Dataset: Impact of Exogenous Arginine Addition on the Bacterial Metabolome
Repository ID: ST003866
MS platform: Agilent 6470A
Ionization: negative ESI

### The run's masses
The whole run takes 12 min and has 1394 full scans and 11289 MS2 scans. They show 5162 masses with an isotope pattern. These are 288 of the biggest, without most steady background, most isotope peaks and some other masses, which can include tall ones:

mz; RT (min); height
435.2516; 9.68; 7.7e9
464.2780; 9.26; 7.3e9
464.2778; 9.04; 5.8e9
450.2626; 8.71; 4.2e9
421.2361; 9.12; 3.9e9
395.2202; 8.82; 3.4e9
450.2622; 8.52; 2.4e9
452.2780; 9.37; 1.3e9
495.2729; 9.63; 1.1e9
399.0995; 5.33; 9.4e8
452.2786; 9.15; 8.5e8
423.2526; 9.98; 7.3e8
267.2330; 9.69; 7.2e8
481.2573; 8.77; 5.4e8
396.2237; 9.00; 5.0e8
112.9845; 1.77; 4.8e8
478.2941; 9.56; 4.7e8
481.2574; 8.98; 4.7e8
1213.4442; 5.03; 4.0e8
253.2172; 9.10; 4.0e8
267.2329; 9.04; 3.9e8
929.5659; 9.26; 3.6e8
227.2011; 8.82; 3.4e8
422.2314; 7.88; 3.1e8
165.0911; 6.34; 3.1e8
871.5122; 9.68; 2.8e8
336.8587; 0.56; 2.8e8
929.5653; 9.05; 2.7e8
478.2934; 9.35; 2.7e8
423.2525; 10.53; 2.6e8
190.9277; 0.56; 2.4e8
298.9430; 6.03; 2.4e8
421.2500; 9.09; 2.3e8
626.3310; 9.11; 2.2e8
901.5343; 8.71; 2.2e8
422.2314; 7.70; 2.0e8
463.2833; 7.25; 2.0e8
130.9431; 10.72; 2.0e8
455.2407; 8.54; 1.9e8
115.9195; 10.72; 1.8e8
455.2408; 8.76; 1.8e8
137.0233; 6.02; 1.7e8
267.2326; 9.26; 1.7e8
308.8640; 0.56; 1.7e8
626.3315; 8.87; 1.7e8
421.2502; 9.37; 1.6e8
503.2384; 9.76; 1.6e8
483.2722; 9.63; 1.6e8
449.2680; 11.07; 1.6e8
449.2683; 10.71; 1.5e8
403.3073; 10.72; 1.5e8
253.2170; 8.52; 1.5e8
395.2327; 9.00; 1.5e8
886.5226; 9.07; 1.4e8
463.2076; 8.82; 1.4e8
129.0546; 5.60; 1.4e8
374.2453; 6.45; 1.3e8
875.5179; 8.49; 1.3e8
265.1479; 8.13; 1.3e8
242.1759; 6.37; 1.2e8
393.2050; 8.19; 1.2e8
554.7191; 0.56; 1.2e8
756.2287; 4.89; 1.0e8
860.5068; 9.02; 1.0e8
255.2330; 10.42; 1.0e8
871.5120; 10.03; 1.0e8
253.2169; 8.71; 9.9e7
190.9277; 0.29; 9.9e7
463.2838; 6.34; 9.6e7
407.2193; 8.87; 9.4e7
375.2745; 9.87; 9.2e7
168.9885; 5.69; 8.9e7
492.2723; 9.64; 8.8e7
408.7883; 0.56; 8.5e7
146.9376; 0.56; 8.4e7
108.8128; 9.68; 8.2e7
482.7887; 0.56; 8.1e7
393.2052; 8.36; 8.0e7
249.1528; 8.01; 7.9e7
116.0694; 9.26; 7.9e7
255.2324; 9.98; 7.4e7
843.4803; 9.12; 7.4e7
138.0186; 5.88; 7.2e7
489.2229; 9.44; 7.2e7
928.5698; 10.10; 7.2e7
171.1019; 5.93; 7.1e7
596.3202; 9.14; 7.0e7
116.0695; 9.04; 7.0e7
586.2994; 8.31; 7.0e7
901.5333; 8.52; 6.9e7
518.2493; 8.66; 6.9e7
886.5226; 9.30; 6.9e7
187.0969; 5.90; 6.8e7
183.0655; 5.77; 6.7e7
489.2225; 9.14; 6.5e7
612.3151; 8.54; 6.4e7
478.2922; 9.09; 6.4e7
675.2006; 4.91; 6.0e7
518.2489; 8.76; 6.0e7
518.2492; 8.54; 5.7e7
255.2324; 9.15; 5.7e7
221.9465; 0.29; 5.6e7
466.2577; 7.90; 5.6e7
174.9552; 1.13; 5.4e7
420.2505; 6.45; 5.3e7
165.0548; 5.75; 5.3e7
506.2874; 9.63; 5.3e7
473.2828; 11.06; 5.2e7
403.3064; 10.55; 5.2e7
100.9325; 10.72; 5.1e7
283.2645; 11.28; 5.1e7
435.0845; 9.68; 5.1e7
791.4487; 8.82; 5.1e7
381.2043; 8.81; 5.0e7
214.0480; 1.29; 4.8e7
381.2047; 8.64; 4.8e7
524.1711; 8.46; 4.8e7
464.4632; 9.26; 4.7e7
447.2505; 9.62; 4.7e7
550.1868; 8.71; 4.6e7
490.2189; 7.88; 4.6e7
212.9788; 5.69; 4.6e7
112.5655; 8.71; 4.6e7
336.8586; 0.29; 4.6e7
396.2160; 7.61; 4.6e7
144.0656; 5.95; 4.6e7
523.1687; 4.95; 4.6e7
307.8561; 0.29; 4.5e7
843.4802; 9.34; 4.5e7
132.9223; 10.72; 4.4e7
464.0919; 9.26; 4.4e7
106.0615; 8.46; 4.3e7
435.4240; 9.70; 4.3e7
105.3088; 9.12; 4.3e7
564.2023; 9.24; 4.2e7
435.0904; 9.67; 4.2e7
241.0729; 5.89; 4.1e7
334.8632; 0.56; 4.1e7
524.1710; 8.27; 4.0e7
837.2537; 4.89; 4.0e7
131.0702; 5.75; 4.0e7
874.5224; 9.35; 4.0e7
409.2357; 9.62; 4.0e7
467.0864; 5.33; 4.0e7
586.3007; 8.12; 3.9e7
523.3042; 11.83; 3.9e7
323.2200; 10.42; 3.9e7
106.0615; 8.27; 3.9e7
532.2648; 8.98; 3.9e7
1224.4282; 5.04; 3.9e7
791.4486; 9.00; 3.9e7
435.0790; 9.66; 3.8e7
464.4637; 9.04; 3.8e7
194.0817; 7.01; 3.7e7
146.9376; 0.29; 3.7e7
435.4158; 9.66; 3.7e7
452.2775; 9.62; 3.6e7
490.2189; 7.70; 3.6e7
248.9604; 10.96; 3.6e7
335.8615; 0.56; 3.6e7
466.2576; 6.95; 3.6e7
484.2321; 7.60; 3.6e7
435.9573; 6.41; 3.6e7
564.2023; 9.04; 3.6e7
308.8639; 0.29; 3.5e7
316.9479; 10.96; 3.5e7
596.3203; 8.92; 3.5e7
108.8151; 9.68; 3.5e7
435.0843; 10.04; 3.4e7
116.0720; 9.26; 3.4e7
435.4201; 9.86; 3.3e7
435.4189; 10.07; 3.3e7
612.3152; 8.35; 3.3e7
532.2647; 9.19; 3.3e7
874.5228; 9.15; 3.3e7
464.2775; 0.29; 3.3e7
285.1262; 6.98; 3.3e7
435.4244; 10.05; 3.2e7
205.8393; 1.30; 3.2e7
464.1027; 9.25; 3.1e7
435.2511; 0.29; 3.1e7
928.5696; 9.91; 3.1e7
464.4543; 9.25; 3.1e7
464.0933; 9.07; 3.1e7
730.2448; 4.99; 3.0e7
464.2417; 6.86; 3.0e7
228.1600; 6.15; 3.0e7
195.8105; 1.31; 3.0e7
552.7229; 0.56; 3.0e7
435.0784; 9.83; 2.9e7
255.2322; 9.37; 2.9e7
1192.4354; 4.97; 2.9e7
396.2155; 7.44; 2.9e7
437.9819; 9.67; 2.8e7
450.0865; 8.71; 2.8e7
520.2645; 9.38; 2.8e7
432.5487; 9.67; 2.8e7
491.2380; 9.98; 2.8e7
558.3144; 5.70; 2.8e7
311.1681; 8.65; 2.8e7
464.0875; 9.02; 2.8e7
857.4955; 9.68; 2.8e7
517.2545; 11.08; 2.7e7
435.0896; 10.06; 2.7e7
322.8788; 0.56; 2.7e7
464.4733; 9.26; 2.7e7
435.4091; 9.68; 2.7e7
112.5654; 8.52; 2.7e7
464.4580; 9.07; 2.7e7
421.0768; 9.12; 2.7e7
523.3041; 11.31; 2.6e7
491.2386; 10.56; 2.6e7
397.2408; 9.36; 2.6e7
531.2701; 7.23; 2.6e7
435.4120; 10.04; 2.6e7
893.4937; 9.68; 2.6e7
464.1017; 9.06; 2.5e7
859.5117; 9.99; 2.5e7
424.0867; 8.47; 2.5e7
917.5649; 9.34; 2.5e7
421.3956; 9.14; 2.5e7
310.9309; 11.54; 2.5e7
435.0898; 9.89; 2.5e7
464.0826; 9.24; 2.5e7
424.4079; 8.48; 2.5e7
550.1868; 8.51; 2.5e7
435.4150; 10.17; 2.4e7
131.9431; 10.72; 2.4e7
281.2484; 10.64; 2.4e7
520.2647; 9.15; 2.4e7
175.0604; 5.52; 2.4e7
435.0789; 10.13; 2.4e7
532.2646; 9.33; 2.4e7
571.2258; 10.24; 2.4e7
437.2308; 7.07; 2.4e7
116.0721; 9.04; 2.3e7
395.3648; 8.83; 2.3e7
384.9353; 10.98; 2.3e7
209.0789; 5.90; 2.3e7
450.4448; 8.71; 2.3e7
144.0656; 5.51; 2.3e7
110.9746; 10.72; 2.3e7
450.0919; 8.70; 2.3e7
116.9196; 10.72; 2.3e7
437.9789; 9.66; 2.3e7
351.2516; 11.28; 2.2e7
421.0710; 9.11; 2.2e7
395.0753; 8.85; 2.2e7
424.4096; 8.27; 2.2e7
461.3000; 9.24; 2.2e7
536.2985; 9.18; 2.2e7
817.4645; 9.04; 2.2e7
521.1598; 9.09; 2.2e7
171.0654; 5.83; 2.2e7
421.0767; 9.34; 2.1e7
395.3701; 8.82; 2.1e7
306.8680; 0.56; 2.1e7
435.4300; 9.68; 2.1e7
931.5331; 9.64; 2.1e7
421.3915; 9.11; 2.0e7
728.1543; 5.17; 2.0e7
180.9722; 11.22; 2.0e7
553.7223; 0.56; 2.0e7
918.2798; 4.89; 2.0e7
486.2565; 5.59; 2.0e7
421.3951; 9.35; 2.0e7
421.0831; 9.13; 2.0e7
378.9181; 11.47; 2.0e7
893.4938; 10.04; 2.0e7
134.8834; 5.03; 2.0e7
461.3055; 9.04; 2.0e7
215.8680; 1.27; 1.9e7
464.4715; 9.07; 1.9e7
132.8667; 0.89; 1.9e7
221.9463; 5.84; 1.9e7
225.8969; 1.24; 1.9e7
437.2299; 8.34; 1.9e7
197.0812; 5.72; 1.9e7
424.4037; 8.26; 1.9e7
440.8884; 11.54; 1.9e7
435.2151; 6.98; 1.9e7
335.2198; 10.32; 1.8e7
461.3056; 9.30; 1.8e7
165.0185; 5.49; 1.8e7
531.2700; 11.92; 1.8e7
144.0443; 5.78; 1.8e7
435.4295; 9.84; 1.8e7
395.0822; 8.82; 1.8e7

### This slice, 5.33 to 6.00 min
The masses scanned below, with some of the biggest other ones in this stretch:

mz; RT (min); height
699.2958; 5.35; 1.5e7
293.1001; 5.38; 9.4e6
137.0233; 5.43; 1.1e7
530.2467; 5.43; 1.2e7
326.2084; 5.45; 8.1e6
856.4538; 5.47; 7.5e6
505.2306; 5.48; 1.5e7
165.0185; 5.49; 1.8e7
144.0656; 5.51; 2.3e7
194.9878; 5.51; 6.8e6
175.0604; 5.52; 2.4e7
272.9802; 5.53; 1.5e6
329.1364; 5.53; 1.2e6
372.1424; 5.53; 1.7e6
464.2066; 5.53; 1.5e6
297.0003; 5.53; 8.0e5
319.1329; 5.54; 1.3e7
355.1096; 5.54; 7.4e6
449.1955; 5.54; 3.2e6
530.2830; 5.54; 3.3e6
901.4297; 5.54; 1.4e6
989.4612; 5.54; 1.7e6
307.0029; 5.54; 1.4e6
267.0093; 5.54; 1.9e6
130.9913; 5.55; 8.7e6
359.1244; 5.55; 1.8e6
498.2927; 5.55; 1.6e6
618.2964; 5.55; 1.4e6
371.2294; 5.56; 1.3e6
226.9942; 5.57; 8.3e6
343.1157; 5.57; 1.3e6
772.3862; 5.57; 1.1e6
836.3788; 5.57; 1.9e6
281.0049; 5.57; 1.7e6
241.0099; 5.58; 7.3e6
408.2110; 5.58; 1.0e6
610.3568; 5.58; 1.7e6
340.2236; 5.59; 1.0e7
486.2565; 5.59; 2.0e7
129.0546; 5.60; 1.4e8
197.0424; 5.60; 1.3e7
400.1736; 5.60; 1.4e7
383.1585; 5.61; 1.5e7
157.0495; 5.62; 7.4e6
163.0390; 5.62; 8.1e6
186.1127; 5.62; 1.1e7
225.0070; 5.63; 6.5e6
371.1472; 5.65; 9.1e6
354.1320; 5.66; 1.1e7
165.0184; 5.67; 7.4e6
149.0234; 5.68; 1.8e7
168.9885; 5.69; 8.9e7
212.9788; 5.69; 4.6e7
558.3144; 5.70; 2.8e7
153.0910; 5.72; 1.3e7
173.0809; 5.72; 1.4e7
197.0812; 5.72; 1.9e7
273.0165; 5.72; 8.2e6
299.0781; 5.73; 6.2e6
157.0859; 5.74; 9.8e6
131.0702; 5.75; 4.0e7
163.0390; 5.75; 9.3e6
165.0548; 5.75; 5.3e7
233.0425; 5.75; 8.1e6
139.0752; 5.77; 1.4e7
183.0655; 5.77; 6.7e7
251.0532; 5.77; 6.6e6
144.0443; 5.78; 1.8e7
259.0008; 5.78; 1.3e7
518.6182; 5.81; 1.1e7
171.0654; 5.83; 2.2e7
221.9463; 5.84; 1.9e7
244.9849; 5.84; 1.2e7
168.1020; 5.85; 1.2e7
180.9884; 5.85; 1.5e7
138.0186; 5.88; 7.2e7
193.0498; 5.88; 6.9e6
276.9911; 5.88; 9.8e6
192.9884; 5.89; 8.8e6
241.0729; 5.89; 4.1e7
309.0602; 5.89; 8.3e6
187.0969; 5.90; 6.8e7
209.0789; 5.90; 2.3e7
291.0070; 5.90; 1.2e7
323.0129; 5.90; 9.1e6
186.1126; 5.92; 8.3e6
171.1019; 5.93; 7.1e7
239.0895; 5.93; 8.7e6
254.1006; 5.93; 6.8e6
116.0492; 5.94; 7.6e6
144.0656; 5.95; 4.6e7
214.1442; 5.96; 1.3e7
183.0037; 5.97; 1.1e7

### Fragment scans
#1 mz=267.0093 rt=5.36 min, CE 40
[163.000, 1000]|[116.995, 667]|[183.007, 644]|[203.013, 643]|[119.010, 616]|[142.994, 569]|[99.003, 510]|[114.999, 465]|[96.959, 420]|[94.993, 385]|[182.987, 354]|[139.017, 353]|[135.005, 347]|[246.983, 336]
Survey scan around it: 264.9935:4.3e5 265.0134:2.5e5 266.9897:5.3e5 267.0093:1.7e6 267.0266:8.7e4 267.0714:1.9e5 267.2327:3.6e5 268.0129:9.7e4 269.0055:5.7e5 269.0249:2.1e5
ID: Ion formula probably C7H5F6O4-. (p = 0.67).
Fragment ions:
  114.999: C5HF2O-
  116.995: C5F3-
  119.010: C5H2F3-
  135.005: C5H2F3O-
  163.000: C6H2F3O2-
  203.013: C6H4F5O2- (CHFO2 lost)

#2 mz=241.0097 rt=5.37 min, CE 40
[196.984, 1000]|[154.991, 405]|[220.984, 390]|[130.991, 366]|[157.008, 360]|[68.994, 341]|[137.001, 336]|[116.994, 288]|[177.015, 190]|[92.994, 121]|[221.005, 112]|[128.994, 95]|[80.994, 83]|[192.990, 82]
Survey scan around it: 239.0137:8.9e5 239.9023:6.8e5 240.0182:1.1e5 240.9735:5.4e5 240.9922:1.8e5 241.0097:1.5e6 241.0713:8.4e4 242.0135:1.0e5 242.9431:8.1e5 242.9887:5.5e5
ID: Ion formula probably C6H4F7O2-. (p = 0.85).
Fragment ions:
  68.994: CF3-
  80.994: C2F3-
  92.994: C3F3-
  116.994: C5F3-
  137.001: C5HF4-
  154.991: C5F5-
  157.008: C5H2F5- (CH2F2O2 lost)
  196.984: C4F7O- (C2H4O lost)

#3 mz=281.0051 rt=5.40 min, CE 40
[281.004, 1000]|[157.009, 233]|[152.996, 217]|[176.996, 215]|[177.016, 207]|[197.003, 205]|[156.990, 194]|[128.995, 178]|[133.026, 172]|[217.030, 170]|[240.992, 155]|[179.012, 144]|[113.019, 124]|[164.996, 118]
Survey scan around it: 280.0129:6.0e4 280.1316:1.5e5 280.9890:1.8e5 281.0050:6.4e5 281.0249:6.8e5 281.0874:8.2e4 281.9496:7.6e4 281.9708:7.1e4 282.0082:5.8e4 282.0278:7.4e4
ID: Composition C8H4F7O3-; not identified further. This ion alone may not settle the call. (p = 0.97) The spectrum may be mixed.
Fragment ions:
  113.019: C6H3F2-
  133.026: C6H4F3-
  164.996: C6HF4O-
  281.004: C8H4F7O3- (precursor)

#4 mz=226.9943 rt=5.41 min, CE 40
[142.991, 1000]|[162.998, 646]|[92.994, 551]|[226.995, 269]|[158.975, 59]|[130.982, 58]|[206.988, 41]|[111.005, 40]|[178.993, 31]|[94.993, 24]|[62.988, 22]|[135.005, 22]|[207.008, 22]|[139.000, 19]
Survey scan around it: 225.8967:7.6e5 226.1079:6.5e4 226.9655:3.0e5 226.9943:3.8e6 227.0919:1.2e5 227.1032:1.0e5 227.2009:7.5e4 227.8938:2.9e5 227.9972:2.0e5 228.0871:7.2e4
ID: Composition C5H2F7O2-; not identified further. (p = 0.99).
Fragment ions:
  92.994: C3F3-
  111.005: C3H2F3O-
  142.991: C4F5- (CH2F2O2 lost)
  162.998: C4HF6- (CHFO2 lost)
  206.988: C5HF6O2- (HF lost)
  226.995: C5H2F7O2- (precursor)

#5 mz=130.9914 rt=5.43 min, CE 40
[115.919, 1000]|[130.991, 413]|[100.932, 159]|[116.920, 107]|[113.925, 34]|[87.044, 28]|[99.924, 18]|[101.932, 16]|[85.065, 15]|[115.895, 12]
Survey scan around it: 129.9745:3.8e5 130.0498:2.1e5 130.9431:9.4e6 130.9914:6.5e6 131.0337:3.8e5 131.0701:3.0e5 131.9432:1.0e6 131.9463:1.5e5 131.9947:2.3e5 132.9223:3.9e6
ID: Reads as inorganic or metal-containing ion. (p = 0.80) The spectrum may be mixed.

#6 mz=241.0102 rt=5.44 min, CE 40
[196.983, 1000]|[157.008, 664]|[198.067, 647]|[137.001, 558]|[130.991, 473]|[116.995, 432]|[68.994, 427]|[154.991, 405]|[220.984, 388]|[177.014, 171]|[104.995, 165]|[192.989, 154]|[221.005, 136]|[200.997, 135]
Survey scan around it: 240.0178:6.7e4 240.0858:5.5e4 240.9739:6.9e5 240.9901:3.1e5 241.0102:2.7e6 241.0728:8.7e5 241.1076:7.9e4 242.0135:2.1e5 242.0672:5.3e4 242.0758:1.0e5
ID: Ion formula probably C6H4F7O2-. (p = 0.85).
Fragment ions:
  68.994: CF3-
  104.995: C4F3-
  116.995: C5F3-
  137.001: C5HF4-
  154.991: C5F5-
  157.008: C5H2F5- (CH2F2O2 lost)
  177.014: C5H3F6- (CHFO2 lost)
  192.989: C5F7- (CH4O2 lost)
  196.983: C4F7O- (C2H4O lost)

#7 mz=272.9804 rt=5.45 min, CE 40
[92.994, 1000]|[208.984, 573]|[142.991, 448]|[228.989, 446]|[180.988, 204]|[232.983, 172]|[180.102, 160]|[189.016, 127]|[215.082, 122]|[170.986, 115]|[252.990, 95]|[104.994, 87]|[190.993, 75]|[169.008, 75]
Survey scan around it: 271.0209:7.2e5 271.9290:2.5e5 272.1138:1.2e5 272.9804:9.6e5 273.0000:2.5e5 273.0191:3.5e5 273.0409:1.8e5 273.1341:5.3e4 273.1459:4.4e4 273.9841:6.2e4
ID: Losses from the precursor: CO2 to 228.989.

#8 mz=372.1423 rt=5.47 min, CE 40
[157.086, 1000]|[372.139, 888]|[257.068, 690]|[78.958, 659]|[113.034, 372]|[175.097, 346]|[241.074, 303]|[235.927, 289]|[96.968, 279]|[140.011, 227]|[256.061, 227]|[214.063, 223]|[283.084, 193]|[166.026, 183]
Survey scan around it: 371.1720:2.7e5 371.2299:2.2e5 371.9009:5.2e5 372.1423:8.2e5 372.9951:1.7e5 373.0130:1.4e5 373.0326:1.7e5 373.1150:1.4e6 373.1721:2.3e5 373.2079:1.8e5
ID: No annotation.

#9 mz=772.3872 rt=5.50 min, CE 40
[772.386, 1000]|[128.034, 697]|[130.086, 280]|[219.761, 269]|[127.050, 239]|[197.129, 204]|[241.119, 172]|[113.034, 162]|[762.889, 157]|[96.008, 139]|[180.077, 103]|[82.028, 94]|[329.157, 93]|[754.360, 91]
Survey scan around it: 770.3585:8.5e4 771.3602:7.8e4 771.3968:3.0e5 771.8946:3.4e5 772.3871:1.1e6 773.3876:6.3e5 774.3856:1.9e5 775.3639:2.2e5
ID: No confident match or formula.

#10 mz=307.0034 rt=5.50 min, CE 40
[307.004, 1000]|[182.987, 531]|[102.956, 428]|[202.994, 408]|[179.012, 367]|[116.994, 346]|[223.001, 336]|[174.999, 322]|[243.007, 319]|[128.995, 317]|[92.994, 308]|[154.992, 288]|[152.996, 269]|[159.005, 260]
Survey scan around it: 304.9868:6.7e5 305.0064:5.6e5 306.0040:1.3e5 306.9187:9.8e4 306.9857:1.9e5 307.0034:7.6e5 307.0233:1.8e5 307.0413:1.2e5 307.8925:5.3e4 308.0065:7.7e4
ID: Ion formula probably C12H4F5O4-. (p = 0.57).
Fragment ions:
  92.994: C3F3-
  116.994: C5F3-
  182.987: C6F5O-
  307.004: C12H4F5O4- (precursor)

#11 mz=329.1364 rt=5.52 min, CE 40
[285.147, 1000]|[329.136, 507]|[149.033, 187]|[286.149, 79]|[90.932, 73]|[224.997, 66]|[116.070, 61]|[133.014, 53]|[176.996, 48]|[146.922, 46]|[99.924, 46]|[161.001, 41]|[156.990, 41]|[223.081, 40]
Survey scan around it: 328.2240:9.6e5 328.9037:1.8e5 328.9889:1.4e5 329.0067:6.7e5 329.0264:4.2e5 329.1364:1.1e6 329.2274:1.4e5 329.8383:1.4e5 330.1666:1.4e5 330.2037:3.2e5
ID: Ion formula probably C15H17N6O3-. (p = 0.53) The spectrum may be mixed.
Fragment ions:
  116.070: C5H10NO2-
  149.033: C5H3N5O-•
  223.081: C9H11N4O3-
  285.147: C14H17N6O- (CO2 lost)
  329.136: C15H17N6O3- (precursor)

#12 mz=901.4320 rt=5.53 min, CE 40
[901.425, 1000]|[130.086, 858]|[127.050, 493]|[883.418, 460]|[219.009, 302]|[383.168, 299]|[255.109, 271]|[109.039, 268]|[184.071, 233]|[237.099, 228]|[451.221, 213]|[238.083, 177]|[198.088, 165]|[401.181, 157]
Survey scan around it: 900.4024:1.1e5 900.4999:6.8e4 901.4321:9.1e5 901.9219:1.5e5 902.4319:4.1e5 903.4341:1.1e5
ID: Losses from the precursor: H2O to 883.418.

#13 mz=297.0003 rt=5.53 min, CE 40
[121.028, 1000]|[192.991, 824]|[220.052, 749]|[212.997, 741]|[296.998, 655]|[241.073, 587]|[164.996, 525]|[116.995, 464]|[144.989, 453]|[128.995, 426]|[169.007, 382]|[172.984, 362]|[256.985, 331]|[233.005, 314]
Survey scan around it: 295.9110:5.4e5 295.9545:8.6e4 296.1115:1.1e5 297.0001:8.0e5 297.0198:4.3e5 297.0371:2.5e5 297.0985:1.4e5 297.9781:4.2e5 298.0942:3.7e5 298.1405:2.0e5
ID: Ion formula probably C8H4F7O4-. This ion alone may not settle the call. (p = 0.73) The spectrum may be mixed.
Fragment ions:
  116.995: C5F3-
  172.984: C2F7O-
  296.998: C8H4F7O4- (precursor)

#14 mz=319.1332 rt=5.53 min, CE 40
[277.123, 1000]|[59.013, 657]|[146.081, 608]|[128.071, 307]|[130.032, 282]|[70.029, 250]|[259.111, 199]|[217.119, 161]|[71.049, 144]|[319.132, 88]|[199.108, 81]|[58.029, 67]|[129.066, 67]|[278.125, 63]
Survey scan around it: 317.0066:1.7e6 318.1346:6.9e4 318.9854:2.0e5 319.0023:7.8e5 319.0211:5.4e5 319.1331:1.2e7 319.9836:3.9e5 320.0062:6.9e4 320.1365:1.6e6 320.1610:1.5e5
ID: Composition C13H23N2O5S-; not identified further. (p = 1.00). Likely class: Carboxylic acids and derivatives.
Fragment ions:
  58.029: C2H4NO-
  59.013: C2H3O2-
  70.029: C3H4NO-
  71.049: C4H7O-
  128.071: C6H10NO2-
  129.066: C5H9N2O2-
  130.032: C5H8NOS-
  146.081: C6H12NO3-
  199.108: C9H15N2O3-
  217.119: C9H17N2O4-
  259.111: C11H19N2O3S- (C2H4O2 lost)
  277.123: C11H21N2O4S- (C2H2O lost)
  319.132: C13H23N2O5S- (precursor)

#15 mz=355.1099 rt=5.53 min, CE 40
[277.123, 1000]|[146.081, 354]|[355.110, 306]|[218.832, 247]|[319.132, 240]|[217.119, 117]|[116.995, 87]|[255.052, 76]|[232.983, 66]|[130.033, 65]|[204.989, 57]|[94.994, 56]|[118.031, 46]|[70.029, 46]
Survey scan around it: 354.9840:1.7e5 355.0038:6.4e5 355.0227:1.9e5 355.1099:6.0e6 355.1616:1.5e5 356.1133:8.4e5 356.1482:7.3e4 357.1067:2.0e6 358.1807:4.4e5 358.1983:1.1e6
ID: Ion C13H24ClN2O5S-, likely [M+Cl]- of C13H24N2O5S; structure open. (p = 0.93). Likely class: Carboxylic acids and derivatives. This ion alone may not settle the call.
Fragment ions:
  70.029: C3H4NO-
  130.033: C5H8NOS-
  146.081: C6H12NO3-
  204.989: C7H6ClO5-
  217.119: C9H17N2O4-
  255.052: C11H12ClN2O3-
  277.123: C11H21N2O4S- (C2H3ClO lost)
  319.132: C13H23N2O5S- (HCl lost)
  355.110: C13H24ClN2O5S- (precursor)

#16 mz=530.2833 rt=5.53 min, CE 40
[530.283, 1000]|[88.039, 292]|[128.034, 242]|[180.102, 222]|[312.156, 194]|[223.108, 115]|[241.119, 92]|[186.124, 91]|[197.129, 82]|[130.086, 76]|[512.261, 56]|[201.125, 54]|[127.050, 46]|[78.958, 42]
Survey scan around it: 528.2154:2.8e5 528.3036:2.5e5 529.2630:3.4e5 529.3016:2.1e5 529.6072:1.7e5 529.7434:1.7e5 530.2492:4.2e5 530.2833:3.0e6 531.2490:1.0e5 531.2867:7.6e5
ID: Composition C23H40N5O9-; not identified further. (p = 0.91).
Fragment ions:
  88.039: C3H6NO2-
  127.050: C5H7N2O2-
  128.034: C5H6NO3-
  130.086: C6H12NO2-
  180.102: C10H14NO2-
  186.124: C8H16N3O2-
  197.129: C10H17N2O2-
  201.125: C12H15N3-•
  223.108: C11H15N2O3-
  241.119: C11H17N2O4-
  530.283: C23H40N5O9- (precursor)

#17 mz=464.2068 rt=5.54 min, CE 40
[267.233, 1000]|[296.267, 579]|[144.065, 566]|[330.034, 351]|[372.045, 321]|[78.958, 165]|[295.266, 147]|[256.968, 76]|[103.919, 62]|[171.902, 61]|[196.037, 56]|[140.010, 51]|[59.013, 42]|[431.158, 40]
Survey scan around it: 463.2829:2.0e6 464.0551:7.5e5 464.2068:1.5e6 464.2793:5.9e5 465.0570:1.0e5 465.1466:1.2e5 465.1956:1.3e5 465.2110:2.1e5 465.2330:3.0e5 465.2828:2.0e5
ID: Ranked ion formulas (unconfirmed): C19H34N3O8S- 0.13.

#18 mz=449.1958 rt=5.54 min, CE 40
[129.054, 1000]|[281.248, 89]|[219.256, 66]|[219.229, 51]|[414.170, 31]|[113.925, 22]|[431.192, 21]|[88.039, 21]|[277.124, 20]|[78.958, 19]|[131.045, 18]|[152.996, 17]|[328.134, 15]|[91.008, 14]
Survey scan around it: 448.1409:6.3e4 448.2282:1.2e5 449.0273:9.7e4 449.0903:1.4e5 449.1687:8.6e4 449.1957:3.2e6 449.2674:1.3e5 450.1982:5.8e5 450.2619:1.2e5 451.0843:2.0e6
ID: Ranked ion formulas (unconfirmed): C19H33N2O8S- 0.18.

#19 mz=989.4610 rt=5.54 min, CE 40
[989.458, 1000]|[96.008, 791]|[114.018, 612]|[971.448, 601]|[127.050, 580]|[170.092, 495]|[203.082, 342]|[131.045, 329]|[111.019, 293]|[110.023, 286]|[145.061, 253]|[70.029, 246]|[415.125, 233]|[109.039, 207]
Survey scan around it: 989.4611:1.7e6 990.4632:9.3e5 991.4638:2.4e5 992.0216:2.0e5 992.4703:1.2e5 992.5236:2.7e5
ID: Losses from the precursor: H2O to 971.448.

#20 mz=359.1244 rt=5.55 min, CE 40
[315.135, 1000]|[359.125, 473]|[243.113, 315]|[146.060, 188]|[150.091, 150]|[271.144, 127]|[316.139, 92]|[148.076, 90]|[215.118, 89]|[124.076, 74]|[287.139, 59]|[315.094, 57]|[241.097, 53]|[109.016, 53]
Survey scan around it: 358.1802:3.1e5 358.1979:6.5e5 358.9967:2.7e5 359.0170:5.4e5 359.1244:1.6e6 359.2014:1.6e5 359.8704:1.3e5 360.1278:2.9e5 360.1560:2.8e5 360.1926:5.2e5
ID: Ion C18H19N2O6-, likely [M-H]- of C18H20N2O6; structure open. (p = 0.96). Likely class: Tetrapyrroles and derivatives.
Chance of each structure for C18H20N2O6 [M-H]-:
  CC1=C(CCC(=O)O)C(=Cc2[nH]c(C=O)c(C)c2CCC(=O)O)NC1=O (in silico), p=0.12
  none of these, p=0.88
Fragment ions:
  124.076: C7H10NO-
  146.060: C9H8NO-
  148.076: C9H10NO-
  150.091: C9H12NO-
  215.118: C13H15N2O-
  241.097: C14H13N2O2-
  243.113: C14H15N2O2-
  271.144: C16H19N2O2- (C2O4 lost)
  287.139: C16H19N2O3- (C2O3 lost)
  315.135: C17H19N2O4- (CO2 lost)
  359.125: C18H19N2O6- (precursor)

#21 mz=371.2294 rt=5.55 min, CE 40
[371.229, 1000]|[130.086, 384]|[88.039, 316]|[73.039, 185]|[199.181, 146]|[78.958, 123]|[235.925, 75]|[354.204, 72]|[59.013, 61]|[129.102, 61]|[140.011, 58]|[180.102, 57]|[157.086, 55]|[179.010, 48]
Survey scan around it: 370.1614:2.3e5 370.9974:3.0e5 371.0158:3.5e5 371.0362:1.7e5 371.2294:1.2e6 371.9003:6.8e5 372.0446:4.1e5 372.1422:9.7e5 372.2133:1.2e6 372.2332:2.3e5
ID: Ion C17H31N4O5-, likely [M-H]- of C17H32N4O5; structure open. (p = 0.94).
Fragment ions:
  73.039: C2H5N2O-
  88.039: C3H6NO2-
  129.102: C6H13N2O-
  130.086: C6H12NO2-
  140.011: C6H4O4-•
  157.086: C8H13O3-
  180.102: C10H14NO2-
  199.181: C11H23N2O-
  354.204: C17H28N3O5- (NH3 lost)
  371.229: C17H31N4O5- (precursor)

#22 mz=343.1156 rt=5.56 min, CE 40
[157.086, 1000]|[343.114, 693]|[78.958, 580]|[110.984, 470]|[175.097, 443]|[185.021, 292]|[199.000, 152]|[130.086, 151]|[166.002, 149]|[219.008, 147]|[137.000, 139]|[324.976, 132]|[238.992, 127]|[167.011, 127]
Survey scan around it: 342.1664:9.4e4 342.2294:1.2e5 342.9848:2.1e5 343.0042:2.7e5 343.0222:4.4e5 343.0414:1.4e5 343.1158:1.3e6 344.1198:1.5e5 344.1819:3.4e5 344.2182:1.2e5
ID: Ion formula probably C12H24O9P-. (p = 0.56).
Fragment ions:
  78.958: O3P-
  110.984: CH4O4P-
  137.000: C3H6O4P-
  157.086: C8H13O3-
  167.011: C4H8O5P-
  175.097: C8H15O4-
  185.021: C4H10O6P-
  199.000: C4H8O7P-
  343.114: C12H24O9P- (precursor)

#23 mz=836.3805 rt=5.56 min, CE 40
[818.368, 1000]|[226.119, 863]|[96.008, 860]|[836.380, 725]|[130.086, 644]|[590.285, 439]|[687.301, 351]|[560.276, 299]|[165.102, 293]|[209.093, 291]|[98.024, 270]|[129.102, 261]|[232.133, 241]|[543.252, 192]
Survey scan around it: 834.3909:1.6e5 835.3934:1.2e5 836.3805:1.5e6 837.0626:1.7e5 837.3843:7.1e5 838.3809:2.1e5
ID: Losses from the precursor: H2O to 818.368.

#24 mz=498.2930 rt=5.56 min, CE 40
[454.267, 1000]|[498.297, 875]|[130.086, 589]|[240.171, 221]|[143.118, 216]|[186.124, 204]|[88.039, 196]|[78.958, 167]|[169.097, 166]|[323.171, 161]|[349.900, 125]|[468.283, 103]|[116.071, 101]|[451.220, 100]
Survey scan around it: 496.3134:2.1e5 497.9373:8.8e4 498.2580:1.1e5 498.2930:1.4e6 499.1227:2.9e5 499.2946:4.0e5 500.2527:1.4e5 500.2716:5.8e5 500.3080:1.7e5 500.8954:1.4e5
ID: Losses from the precursor: CH2O to 468.283.

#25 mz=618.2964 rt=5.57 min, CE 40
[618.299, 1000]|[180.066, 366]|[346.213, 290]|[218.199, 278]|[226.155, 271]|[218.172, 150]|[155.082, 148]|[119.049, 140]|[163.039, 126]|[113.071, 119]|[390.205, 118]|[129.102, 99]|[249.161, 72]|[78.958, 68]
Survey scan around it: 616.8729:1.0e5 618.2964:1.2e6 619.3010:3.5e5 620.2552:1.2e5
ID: No confident match or formula.

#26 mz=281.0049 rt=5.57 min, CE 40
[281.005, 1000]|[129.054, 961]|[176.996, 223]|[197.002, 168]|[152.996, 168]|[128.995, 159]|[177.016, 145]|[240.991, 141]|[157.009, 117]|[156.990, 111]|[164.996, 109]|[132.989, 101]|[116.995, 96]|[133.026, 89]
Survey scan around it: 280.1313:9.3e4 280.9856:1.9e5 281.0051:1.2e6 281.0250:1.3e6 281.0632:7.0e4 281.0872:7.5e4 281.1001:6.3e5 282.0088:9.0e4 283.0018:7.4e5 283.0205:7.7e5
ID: Ion formula probably C8H4F7O3-. This ion alone may not settle the call. The spectrum may be mixed.

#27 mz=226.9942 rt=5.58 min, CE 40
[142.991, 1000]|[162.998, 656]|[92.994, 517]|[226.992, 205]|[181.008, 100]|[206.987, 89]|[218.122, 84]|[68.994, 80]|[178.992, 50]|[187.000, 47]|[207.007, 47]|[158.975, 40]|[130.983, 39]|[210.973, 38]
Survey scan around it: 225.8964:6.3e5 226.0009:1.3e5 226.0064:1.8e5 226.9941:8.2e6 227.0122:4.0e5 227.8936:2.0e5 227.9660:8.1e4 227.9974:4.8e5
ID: Composition C5H2F7O2-; not identified further. (p = 0.97).
Fragment ions:
  68.994: CF3-
  92.994: C3F3-
  142.991: C4F5- (CH2F2O2 lost)
  162.998: C4HF6- (CHFO2 lost)
  178.992: C4HF6O- (CHFO lost)
  206.987: C5HF6O2- (HF lost)
  226.992: C5H2F7O2- (precursor)

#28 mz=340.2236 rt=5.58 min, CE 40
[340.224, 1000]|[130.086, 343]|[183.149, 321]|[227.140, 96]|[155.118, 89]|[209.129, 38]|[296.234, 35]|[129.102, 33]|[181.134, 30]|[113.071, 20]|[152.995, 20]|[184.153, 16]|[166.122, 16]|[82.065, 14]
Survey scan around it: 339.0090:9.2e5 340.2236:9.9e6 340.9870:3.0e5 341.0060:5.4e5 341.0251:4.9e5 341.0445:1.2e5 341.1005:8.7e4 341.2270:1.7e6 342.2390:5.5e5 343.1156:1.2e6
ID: [M-H]- of diprotin A (C17H31N3O4); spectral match. C(N)(C(=O)N1CCCC1C(=O)NC(C(=O)O)C(C)CC)C(C)CC Isomers are not excluded. (Organic acids and derivatives > Carboxylic acids and derivatives).
Fragment ions:
  129.102: C6H13N2O-
  130.086: C6H12NO2-
  155.118: C8H15N2O-
  183.149: C10H19N2O-
  209.129: C11H17N2O2-
  227.140: C11H19N2O3-
  296.234: C16H30N3O2- (CO2 lost)
  340.224: C17H30N3O4- (precursor)

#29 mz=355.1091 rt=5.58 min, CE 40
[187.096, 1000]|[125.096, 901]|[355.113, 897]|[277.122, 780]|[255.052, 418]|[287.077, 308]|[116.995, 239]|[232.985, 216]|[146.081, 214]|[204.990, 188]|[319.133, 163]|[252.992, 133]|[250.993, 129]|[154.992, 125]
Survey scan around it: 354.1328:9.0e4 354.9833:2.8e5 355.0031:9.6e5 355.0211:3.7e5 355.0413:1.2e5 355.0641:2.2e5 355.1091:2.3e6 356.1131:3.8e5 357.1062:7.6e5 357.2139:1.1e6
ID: Ranked ion formulas (unconfirmed): C13H24ClN2O5S- 0.11. Losses from the precursor: HCl to 319.133.

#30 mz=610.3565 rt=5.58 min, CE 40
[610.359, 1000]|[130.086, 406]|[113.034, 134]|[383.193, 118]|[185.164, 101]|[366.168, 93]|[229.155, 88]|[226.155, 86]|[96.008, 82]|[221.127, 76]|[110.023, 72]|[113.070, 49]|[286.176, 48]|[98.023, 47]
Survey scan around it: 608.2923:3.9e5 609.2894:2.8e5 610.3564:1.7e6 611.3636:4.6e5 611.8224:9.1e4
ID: Unknown.

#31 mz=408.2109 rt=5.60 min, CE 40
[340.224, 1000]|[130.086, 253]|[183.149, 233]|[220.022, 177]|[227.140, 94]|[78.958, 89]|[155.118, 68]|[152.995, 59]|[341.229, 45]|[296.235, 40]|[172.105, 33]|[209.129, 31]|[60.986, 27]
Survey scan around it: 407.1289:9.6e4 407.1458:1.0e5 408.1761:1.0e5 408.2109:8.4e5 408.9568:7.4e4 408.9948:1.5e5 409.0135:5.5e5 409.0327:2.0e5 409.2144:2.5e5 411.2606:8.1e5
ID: Elutes with scan 28, and the two masses fit one molecule, C17H31N3O4, as [M-H]- there and [M-H+HCOONa]- here. Tentatively diprotin A, CCC(C)C(N)C(=O)N1CCCC1C(=O)NC(C(=O)O)C(C)CC or a related isomer (C17H31N3O4, [M-H+HCOONa]-). This ion alone may not settle the call. (p = 0.53).
Fragment ions:
  130.086: C6H12NO2-
  155.118: C8H15N2O-
  183.149: C10H19N2O-
  220.022: C8H7NNaO5-
  296.235: C16H30N3O2-
  340.224: C17H30N3O4- (CHNaO2 lost)

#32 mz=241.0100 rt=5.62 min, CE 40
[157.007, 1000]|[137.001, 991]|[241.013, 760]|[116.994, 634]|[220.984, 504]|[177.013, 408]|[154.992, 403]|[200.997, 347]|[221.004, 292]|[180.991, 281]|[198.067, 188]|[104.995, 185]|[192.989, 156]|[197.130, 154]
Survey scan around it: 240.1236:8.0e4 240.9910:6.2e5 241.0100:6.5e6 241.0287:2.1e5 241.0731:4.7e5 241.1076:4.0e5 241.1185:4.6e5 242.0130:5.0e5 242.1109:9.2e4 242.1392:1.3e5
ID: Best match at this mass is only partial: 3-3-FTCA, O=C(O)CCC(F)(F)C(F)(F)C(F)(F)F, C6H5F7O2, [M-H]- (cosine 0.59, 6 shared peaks). Losses from the precursor: HF to 221.004.

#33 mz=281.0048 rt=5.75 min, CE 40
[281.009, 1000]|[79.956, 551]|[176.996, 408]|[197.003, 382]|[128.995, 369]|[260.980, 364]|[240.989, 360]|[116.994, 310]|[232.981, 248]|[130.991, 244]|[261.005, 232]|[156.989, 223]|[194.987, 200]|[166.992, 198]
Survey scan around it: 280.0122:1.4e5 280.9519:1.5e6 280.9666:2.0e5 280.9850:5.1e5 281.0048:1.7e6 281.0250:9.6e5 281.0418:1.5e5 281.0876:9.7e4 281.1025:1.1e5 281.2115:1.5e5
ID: Ion formula probably C8H4F7O3-. This ion alone may not settle the call. (p = 0.84) The spectrum may be mixed.
Fragment ions:
  116.994: C5F3-
  156.989: C2F7-
  166.992: C6F5-

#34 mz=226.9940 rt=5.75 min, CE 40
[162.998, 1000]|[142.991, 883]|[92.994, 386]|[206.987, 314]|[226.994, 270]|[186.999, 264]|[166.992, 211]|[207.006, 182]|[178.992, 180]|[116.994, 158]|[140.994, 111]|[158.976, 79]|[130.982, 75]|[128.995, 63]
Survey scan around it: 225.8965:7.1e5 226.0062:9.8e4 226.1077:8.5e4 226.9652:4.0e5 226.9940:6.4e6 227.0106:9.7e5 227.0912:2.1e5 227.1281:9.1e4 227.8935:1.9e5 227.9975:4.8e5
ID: Composition C5H2F7O2-; not identified further. (p = 0.97).
Fragment ions:
  92.994: C3F3-
  116.994: C5F3-
  142.991: C4F5- (CH2F2O2 lost)
  162.998: C4HF6- (CHFO2 lost)
  166.992: C3HF6O- (C2HFO lost)
  178.992: C4HF6O- (CHFO lost)
  206.987: C5HF6O2- (HF lost)
  226.994: C5H2F7O2- (precursor)

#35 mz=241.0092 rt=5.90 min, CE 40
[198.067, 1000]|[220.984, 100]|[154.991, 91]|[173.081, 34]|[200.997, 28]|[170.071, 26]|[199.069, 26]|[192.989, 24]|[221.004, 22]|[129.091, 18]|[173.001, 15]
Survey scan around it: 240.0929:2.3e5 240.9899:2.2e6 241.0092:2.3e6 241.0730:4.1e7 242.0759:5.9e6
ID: Composition C6H4F7O2-; not identified further. This scan alone may not settle the call. The spectrum may be mixed.

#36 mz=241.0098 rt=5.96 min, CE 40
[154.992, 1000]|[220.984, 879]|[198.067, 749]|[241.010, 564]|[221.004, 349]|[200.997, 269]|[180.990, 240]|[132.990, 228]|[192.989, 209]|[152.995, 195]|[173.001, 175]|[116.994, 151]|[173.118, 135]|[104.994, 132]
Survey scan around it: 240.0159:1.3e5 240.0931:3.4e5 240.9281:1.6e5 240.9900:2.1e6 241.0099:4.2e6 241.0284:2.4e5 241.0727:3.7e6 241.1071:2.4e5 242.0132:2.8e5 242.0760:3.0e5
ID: Composition C6H4F7O2-; not identified further. (p = 0.97).
Fragment ions:
  104.994: C4F3-
  116.994: C5F3-
  152.995: C5HF4O-
  154.992: C5F5-
  173.001: C5H2F5O- (CH2F2O lost)
  192.989: C5F7- (CH4O2 lost)
  221.004: C6H3F6O2- (HF lost)
  241.010: C6H4F7O2- (precursor)

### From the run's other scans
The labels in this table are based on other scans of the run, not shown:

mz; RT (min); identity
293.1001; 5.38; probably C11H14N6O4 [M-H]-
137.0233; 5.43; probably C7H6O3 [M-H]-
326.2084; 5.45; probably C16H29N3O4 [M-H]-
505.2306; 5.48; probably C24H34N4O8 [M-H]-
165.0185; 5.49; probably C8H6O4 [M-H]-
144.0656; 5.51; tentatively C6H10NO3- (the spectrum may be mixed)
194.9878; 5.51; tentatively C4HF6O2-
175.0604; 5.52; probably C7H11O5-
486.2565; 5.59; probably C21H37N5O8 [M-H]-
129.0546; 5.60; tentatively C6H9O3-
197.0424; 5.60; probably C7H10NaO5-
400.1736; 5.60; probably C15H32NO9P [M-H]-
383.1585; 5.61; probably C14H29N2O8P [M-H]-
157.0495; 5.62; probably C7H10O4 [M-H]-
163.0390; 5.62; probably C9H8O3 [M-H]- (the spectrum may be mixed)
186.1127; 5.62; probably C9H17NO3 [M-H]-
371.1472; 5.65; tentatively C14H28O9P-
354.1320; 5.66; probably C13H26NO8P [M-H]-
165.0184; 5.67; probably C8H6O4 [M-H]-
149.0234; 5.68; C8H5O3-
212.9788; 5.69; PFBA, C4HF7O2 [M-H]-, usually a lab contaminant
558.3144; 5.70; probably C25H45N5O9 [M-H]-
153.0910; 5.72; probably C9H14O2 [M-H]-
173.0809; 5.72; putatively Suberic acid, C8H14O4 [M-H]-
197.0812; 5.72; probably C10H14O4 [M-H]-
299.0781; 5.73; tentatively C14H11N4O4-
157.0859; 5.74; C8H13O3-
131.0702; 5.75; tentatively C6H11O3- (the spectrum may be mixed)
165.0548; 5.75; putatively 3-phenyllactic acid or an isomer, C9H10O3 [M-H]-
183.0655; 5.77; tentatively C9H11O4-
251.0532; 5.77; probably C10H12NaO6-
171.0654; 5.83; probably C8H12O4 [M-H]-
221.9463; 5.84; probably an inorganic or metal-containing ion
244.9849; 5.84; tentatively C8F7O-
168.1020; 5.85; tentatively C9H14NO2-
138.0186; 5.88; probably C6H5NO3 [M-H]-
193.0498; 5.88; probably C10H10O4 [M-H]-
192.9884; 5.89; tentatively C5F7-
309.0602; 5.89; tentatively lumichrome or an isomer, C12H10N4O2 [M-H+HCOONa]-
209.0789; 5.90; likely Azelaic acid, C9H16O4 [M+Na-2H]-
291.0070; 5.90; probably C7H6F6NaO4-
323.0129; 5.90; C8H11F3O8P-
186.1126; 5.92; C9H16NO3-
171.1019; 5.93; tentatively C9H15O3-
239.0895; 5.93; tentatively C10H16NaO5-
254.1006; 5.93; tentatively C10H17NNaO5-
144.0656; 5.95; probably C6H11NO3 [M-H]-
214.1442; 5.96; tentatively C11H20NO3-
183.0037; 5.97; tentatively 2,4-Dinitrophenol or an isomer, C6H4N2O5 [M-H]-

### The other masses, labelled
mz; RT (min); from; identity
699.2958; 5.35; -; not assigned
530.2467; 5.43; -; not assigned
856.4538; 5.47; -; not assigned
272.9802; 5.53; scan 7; not assigned
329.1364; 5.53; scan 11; tentatively C15H17N6O3- (the spectrum may be mixed)
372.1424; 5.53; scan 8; not assigned
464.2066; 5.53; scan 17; not assigned
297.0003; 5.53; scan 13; tentatively C8H4F7O4- (the spectrum may be mixed)
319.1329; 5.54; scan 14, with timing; probably [M-H]- of the molecule that gives 355.1096 (C13H24N2O5S)
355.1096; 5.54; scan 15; probably C13H24N2O5S [M+Cl]-
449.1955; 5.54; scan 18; not assigned
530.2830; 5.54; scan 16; C23H40N5O9-
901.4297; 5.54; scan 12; not assigned
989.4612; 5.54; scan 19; not assigned
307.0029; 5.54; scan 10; tentatively C12H4F5O4-
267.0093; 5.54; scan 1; tentatively C7H5F6O4-
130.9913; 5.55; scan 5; probably an inorganic or metal-containing ion
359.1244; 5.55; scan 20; probably C18H20N2O6 [M-H]-
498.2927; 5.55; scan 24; not assigned
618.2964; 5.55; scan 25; not assigned
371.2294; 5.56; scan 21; probably C17H32N4O5 [M-H]-
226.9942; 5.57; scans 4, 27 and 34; C5H2F7O2-
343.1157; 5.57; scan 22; tentatively C12H24O9P-
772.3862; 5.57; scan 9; not assigned
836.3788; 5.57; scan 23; not assigned
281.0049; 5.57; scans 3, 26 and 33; probably C8H4F7O3- (the spectrum may be mixed)
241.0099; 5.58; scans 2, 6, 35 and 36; tentatively C6H4F7O2-
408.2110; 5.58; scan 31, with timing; probably [M-H+HCOONa]- of the molecule that gives 340.2236 (putatively diprotin A or an isomer)
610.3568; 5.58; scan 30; not assigned
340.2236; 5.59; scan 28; putatively diprotin A or an isomer, C17H31N3O4 [M-H]-
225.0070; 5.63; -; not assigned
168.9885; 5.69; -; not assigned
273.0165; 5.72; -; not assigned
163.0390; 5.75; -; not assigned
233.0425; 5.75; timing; probably [M-H+HCOONa]- of the molecule that gives 165.0548 (putatively 3-phenyllactic acid or an isomer)
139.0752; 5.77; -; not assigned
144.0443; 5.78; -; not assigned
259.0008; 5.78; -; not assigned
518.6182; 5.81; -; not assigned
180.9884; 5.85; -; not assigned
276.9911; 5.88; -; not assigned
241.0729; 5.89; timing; probably [M-H]- of the molecule that gives 309.0602 (tentatively lumichrome or an isomer)
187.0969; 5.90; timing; probably [M-H]- of the molecule that gives 209.0789 (likely Azelaic acid)
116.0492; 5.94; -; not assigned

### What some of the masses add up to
- At 5.54 min, 2 masses probably come from one molecule, C13H24N2O5S: 355.1096 [M+Cl]- and 319.1329 [M-H]-.
- At 5.59 min, 2 masses probably come from one molecule, putatively diprotin A or an isomer (C17H31N3O4): 340.2236 [M-H]- and 408.2110 [M-H+HCOONa]-.
- At 5.75 min, 2 masses probably come from one molecule, putatively 3-phenyllactic acid or an isomer (C9H10O3): 165.0548 [M-H]- and 233.0425 [M-H+HCOONa]-.
- At 5.89 min, 2 masses probably come from one molecule, tentatively lumichrome or an isomer (C12H10N4O2): 309.0602 [M-H+HCOONa]- and 241.0729 [M-H]-.
- At 5.90 min, 2 masses probably come from one molecule, likely Azelaic acid (C9H16O4): 209.0789 [M+Na-2H]- and 187.0969 [M-H]-.